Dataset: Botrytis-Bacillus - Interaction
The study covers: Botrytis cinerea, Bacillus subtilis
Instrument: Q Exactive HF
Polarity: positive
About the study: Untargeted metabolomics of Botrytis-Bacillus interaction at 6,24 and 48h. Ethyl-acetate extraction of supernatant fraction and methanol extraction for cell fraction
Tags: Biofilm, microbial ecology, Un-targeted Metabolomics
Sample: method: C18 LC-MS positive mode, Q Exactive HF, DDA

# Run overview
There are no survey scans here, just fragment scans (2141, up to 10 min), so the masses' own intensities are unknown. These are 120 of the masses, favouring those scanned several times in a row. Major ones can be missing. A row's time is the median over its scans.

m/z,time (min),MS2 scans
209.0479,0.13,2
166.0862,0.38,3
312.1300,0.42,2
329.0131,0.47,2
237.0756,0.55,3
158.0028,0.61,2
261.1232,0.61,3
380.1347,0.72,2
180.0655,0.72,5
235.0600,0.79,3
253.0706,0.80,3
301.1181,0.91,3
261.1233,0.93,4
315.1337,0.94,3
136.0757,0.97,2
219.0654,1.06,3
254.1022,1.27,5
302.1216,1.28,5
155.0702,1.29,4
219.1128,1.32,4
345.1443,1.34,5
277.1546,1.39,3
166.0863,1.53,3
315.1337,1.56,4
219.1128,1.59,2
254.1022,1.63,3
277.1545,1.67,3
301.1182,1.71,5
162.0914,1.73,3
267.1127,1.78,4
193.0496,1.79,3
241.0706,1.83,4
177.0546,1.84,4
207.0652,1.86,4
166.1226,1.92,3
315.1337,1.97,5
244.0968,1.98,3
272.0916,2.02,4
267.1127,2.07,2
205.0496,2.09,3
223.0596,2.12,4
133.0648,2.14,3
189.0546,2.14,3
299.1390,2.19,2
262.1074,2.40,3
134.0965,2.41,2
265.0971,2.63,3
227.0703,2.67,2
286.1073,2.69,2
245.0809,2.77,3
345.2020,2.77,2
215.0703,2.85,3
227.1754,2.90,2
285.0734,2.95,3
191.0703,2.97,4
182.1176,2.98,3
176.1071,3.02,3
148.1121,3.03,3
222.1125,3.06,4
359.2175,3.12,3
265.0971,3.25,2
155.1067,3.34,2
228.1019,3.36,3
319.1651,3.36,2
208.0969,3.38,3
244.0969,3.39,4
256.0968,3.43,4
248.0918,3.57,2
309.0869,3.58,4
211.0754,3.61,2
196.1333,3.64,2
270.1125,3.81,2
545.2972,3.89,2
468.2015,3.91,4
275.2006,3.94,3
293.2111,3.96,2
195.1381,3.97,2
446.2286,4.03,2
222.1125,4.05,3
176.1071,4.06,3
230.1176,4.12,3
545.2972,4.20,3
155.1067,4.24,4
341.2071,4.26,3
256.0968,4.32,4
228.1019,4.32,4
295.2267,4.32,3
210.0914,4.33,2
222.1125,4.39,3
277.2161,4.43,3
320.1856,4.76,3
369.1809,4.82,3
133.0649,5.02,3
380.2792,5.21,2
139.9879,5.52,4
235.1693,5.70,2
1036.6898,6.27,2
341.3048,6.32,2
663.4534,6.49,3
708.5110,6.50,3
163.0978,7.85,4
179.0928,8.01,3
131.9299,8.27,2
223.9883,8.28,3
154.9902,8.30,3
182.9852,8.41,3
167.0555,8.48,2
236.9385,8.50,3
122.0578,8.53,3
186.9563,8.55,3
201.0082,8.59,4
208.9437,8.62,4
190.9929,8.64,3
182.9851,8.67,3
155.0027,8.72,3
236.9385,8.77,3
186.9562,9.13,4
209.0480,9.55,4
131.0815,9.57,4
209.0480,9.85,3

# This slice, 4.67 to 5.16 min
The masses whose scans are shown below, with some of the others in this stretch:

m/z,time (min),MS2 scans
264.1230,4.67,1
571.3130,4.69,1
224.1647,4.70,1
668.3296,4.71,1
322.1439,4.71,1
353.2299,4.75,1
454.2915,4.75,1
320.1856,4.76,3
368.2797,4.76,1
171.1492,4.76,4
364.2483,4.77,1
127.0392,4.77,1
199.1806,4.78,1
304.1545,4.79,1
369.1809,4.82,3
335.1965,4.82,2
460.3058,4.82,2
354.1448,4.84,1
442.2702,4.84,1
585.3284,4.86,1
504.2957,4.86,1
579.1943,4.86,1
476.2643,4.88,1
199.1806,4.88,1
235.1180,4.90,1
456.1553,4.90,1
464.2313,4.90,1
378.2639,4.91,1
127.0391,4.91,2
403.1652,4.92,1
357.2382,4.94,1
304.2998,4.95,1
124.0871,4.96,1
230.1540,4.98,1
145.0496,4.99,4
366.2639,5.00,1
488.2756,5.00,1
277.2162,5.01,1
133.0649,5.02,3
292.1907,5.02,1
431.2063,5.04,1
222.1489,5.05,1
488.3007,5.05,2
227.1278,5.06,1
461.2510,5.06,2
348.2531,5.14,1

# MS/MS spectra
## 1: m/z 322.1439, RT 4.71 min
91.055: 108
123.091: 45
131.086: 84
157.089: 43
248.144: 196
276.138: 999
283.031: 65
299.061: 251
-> Ion C20H20NO3+, likely [M+H]+ of C20H19NO3; structure open. Estimated probability 0.94.
Assigned peaks: m/z 91.055 C7H7+; m/z 131.086 C10H11+; m/z 248.144 C18H18N+ (C2H2O3 lost); m/z 276.138 C19H18NO+ (CH2O2 lost)

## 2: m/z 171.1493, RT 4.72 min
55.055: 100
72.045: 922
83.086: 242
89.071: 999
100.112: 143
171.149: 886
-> Ion C9H19N2O+, likely [M+H]+ of C9H18N2O; structure open. Estimated probability 0.90.
Assigned peaks: m/z 55.055 C4H7+; m/z 72.045 C3H6NO+ (C6H13N lost); m/z 83.086 C6H11+ (C3H8N2O lost); m/z 89.071 C3H9N2O+ (C6H10 lost); m/z 100.112 C6H14N+ (C3H5NO lost); m/z 171.149 C9H19N2O+ (precursor)
Ranked candidates for C9H18N2O [M+H]+: 3-Cyclohexyl-1,1-dimethylurea, CN(C)C(=O)NC1CCCCC1: 0.28; something else: 0.72

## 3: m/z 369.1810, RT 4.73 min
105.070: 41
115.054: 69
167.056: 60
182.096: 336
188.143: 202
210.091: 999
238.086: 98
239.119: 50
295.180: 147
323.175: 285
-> Ion C21H25N2O4+, likely [M+H]+ of C21H24N2O4; structure open. Estimated probability 0.98. Class: Carboxylic acids and derivatives.
Assigned peaks: m/z 105.070 C8H9+; m/z 115.054 C9H7+; m/z 182.096 C13H12N+; m/z 188.143 C13H18N+; m/z 210.091 C14H12NO+; m/z 238.086 C15H12NO2+; m/z 239.119 C15H15N2O+; m/z 295.180 C19H23N2O+ (C2H2O3 lost)

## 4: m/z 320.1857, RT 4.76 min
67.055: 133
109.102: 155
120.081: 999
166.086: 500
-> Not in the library, but it fragments like 3-hydroxynonanoyl phenylalanine (CCCCCCC(O)CC(=O)NC(Cc1ccccc1)C(=O)O) offset by -2.0157 = -H2. So [M+H]+ of C18H25NO4. Probably two fewer hydrogens (one more ring or double bond); the site is not known. Treat the relationship as a lead only.
Assigned peaks: m/z 67.055 C5H7+; m/z 109.102 C8H13+; m/z 120.081 C8H10N+; m/z 166.086 C9H12NO2+

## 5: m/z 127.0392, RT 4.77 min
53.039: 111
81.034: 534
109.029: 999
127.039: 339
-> Ion formula C6H7O3+; adduct and structure open. May be an in-source fragment. Estimated probability 1.00.
Assigned peaks: m/z 53.039 C4H5+ (C2H2O3 lost); m/z 81.034 C5H5O+ (CH2O2 lost); m/z 109.029 C6H5O2+ (H2O lost); m/z 127.039 C6H7O3+ (precursor)

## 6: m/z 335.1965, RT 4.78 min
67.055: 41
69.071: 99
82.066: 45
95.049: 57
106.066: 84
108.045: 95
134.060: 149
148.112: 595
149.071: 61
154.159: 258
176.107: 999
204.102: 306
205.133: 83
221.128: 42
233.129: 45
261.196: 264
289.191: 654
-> Ion C18H27N2O4+, likely [M+H]+ of C18H26N2O4; structure open. Estimated probability 0.86. Class: Carboxylic acids and derivatives.
Assigned peaks: m/z 67.055 C5H7+; m/z 69.071 C5H9+; m/z 82.066 C5H8N+; m/z 95.049 C6H7O+; m/z 106.066 C7H8N+; m/z 108.045 C6H6NO+; m/z 134.060 C8H8NO+; m/z 148.112 C10H14N+; m/z 149.071 C8H9N2O+; m/z 154.159 C10H20N+; m/z 176.107 C11H14NO+; m/z 204.102 C12H14NO2+; m/z 205.133 C12H17N2O+; m/z 221.128 C12H17N2O2+; m/z 233.129 C13H17N2O2+; m/z 261.196 C16H25N2O+ (C2H2O3 lost); m/z 289.191 C17H25N2O2+ (CH2O2 lost)

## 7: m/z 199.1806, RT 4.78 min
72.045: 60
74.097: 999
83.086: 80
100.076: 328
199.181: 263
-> Ion C11H23N2O+, likely [M+H]+ of C11H22N2O; structure open. Estimated probability 0.96. Class: Organic carbonic acids and derivatives.
Assigned peaks: m/z 72.045 C3H6NO+; m/z 74.097 C4H12N+; m/z 83.086 C6H11+; m/z 100.076 C5H10NO+ (C6H13N lost); m/z 199.181 C11H23N2O+ (precursor)
Ranked candidates for C11H22N2O [M+H]+: 3-cyclohexyl-1,1-diethylurea, CCN(CC)C(=O)NC1CCCCC1: 0.20; something else: 0.80

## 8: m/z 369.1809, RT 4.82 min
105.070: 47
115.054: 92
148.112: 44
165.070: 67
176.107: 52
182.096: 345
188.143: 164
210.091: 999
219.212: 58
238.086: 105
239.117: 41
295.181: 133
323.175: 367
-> Ion C21H25N2O4+, likely [M+H]+ of C21H24N2O4; structure open. Estimated probability 0.98. Class: Carboxylic acids and derivatives.
Assigned peaks: m/z 105.070 C8H9+; m/z 115.054 C9H7+; m/z 148.112 C10H14N+; m/z 165.070 C13H9+; m/z 176.107 C11H14NO+; m/z 182.096 C13H12N+; m/z 188.143 C13H18N+; m/z 210.091 C14H12NO+; m/z 238.086 C15H12NO2+; m/z 295.181 C19H23N2O+ (C2H2O3 lost); m/z 323.175 C20H23N2O2+ (CH2O2 lost)

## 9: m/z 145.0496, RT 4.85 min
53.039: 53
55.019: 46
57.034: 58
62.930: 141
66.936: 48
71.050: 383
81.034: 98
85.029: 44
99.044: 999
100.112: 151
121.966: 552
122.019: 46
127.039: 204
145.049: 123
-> Ion formula C6H9O4+; adduct and structure open. May be an in-source fragment. Estimated probability 1.00.
Assigned peaks: m/z 53.039 C4H5+ (C2H4O4 lost); m/z 55.019 C3H3O+ (C3H6O3 lost); m/z 57.034 C3H5O+ (C3H4O3 lost); m/z 71.050 C4H7O+ (C2H2O3 lost); m/z 81.034 C5H5O+ (CH2O2 + H2O lost); m/z 85.029 C4H5O2+ (C2H4O2 lost); m/z 99.044 C5H7O2+ (CH2O2 lost); m/z 127.039 C6H7O3+ (H2O lost); m/z 145.049 C6H9O4+ (precursor)

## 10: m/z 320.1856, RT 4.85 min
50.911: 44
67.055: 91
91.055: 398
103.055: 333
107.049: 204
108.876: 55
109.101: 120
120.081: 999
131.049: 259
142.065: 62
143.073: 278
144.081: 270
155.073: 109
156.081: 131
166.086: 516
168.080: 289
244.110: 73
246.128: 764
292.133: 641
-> Ion C18H26NO4+, likely [M+H]+ of C18H25NO4; structure open. Estimated probability 0.96. Class: Carboxylic acids and derivatives.
Assigned peaks: m/z 67.055 C5H7+; m/z 91.055 C7H7+; m/z 103.055 C8H7+; m/z 107.049 C7H7O+; m/z 109.101 C8H13+; m/z 120.081 C8H10N+; m/z 131.049 C9H7O+; m/z 142.065 C10H8N+; m/z 143.073 C10H9N+•; m/z 144.081 C10H10N+; m/z 155.073 C11H9N+•; m/z 156.081 C11H10N+; m/z 166.086 C9H12NO2+; m/z 168.080 C12H10N+
Ranked candidates for C18H25NO4 [M+H]+: O=CCCCCCCCC(=O)NC(Cc1ccccc1)C(=O)O (in silico): 0.06; CC(=O)CCCCCCC(=O)NC(Cc1ccccc1)C(=O)O (in silico): 0.05; something else: 0.89

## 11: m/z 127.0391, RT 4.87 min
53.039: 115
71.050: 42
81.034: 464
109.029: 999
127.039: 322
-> Ion formula C6H7O3+; adduct and structure open. Estimated probability 1.00.
Assigned peaks: m/z 53.039 C4H5+ (C2H2O3 lost); m/z 71.050 C4H7O+ (C2O2 lost); m/z 81.034 C5H5O+ (CH2O2 lost); m/z 109.029 C6H5O2+ (H2O lost); m/z 127.039 C6H7O3+ (precursor)

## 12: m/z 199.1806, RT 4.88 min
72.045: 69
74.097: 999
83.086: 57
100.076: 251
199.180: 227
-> Ion C11H23N2O+, likely [M+H]+ of C11H22N2O; structure open. Estimated probability 0.96. Class: Organic carbonic acids and derivatives.
Assigned peaks: m/z 72.045 C3H6NO+; m/z 74.097 C4H12N+; m/z 83.086 C6H11+; m/z 100.076 C5H10NO+ (C6H13N lost); m/z 199.180 C11H23N2O+ (precursor)
Ranked candidates for C11H22N2O [M+H]+: 3-cyclohexyl-1,1-diethylurea, CCN(CC)C(=O)NC1CCCCC1: 0.20; something else: 0.80

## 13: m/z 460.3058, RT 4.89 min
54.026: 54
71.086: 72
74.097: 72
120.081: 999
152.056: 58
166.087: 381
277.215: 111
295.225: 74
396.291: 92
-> Ion C27H42NO5+, likely [M+H]+ of C27H41NO5; structure open. Estimated probability 0.91. Class: Carboxylic acids and derivatives.
Assigned peaks: m/z 71.086 C5H11+; m/z 74.097 C4H12N+; m/z 120.081 C8H10N+; m/z 152.056 C4H10NO5+; m/z 166.087 C9H12NO2+; m/z 396.291 C26H38NO2+ (CH2O2 + H2O lost)

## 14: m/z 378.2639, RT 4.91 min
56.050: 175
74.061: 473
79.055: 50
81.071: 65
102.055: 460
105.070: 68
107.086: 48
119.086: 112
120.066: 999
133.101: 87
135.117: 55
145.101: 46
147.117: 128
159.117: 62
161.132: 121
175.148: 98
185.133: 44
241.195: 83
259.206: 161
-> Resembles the [M+H]+ spectrum of FA 20:4 amide of threonine (m/z 406.2952); the precursor differs by -C2H4. Ion C22H36NO4+, neutral C22H35NO4. Likely change: C2H4 fewer (chain two carbons shorter).
Assigned peaks: m/z 56.050 C3H6N+; m/z 74.061 C3H8NO+; m/z 79.055 C6H7+; m/z 81.071 C6H9+; m/z 102.055 C4H8NO2+; m/z 105.070 C8H9+; m/z 107.086 C8H11+; m/z 119.086 C9H11+; m/z 120.066 C4H10NO3+; m/z 133.101 C10H13+; m/z 135.117 C10H15+; m/z 145.101 C11H13+; m/z 147.117 C11H15+; m/z 159.117 C12H15+; m/z 161.132 C12H17+; m/z 175.148 C13H19+; m/z 185.133 C14H17+; m/z 241.195 C18H25+; m/z 259.206 C18H27O+

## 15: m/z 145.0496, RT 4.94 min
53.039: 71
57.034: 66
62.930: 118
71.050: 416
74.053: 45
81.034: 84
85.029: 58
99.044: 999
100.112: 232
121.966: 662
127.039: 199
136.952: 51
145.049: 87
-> Ion formula C6H9O4+; adduct and structure open. May be an in-source fragment. Estimated probability 1.00.
Assigned peaks: m/z 53.039 C4H5+ (C2H4O4 lost); m/z 57.034 C3H5O+ (C3H4O3 lost); m/z 71.050 C4H7O+ (C2H2O3 lost); m/z 81.034 C5H5O+ (CH2O2 + H2O lost); m/z 85.029 C4H5O2+ (C2H4O2 lost); m/z 99.044 C5H7O2+ (CH2O2 lost); m/z 127.039 C6H7O3+ (H2O lost); m/z 145.049 C6H9O4+ (precursor)

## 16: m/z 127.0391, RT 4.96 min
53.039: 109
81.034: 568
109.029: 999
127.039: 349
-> Ion formula C6H7O3+; adduct and structure open. Estimated probability 1.00.
Assigned peaks: m/z 53.039 C4H5+ (C2H2O3 lost); m/z 81.034 C5H5O+ (CH2O2 lost); m/z 109.029 C6H5O2+ (H2O lost); m/z 127.039 C6H7O3+ (precursor)

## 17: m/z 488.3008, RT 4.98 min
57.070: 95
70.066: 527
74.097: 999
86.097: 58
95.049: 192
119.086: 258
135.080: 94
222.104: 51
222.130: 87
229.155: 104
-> Formula only (level 4): ion C28H42NO6+; adduct uncertain.
Assigned peaks: m/z 57.070 C4H9+; m/z 70.066 C4H8N+; m/z 74.097 C4H12N+; m/z 86.097 C5H12N+; m/z 95.049 C6H7O+; m/z 119.086 C9H11+; m/z 135.080 C9H11O+

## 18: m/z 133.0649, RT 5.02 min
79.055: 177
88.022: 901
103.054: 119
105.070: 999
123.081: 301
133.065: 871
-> Ion formula C9H9O+; adduct and structure open. Estimated probability 1.00.
Assigned peaks: m/z 79.055 C6H7+ (C3H2O lost); m/z 103.054 C8H7+ (CH2O lost); m/z 105.070 C8H9+ (CO lost); m/z 133.065 C9H9O+ (precursor)

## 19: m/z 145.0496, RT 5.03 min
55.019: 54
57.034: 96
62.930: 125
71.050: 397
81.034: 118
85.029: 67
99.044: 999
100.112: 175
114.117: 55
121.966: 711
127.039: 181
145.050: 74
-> Ion formula C6H9O4+; adduct and structure open. May be an in-source fragment. Estimated probability 1.00.
Assigned peaks: m/z 55.019 C3H3O+ (C3H6O3 lost); m/z 57.034 C3H5O+ (C3H4O3 lost); m/z 71.050 C4H7O+ (C2H2O3 lost); m/z 81.034 C5H5O+ (CH2O2 + H2O lost); m/z 85.029 C4H5O2+ (C2H4O2 lost); m/z 99.044 C5H7O2+ (CH2O2 lost); m/z 127.039 C6H7O3+ (H2O lost); m/z 145.050 C6H9O4+ (precursor)

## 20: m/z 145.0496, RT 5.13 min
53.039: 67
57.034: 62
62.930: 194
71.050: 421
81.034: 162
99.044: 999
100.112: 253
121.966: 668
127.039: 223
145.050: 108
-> Ion formula C6H9O4+; adduct and structure open. May be an in-source fragment. Estimated probability 1.00.
Assigned peaks: m/z 53.039 C4H5+ (C2H4O4 lost); m/z 57.034 C3H5O+ (C3H4O3 lost); m/z 71.050 C4H7O+ (C2H2O3 lost); m/z 81.034 C5H5O+ (CH2O2 + H2O lost); m/z 99.044 C5H7O2+ (CH2O2 lost); m/z 127.039 C6H7O3+ (H2O lost); m/z 145.050 C6H9O4+ (precursor)

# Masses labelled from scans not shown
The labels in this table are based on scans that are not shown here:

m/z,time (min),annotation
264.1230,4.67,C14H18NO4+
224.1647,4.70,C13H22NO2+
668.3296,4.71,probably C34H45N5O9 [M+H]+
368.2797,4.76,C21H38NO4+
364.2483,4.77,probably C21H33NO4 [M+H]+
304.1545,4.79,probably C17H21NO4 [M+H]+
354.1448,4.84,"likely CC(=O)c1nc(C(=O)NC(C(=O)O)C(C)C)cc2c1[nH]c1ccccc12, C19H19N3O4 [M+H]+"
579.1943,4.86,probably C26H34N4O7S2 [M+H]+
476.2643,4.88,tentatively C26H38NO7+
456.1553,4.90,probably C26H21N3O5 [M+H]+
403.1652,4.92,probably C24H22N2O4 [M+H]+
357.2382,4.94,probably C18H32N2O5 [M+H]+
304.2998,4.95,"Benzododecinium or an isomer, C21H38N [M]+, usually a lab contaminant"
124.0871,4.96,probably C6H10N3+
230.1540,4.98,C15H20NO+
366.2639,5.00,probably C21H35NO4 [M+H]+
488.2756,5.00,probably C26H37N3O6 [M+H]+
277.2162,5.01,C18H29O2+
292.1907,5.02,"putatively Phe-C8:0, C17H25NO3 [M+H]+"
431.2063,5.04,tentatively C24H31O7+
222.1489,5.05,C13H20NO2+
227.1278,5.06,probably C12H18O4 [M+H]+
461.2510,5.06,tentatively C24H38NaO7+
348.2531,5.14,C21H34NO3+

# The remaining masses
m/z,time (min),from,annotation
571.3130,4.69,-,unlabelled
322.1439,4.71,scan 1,probably C20H19NO3 [M+H]+
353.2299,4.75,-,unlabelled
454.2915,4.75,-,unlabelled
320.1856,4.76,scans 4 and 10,probably C18H25NO4 [M+H]+
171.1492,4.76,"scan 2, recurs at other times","probably C9H18N2O [M+H]+ (perhaps background, or a peak's tail)"
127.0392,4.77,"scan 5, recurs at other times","C6H7O3+ (perhaps background, or a peak's tail)"
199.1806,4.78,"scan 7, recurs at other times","probably C11H22N2O [M+H]+ (perhaps background, or a peak's tail)"
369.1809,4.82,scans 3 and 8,probably C21H24N2O4 [M+H]+
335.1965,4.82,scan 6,probably C18H26N2O4 [M+H]+
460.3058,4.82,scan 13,probably C27H41NO5 [M+H]+
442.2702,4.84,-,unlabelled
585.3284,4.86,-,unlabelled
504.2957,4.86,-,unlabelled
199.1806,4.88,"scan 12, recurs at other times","probably C11H22N2O [M+H]+ (perhaps background, or a peak's tail)"
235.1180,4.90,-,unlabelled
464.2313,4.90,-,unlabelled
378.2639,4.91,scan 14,probably C22H35NO4 [M+H]+
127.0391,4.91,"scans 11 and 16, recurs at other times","C6H7O3+ (perhaps background, or a peak's tail)"
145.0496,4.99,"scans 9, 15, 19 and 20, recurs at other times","C6H9O4+ (perhaps background, or a peak's tail)"
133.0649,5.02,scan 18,C9H9O+
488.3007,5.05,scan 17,C28H42NO6+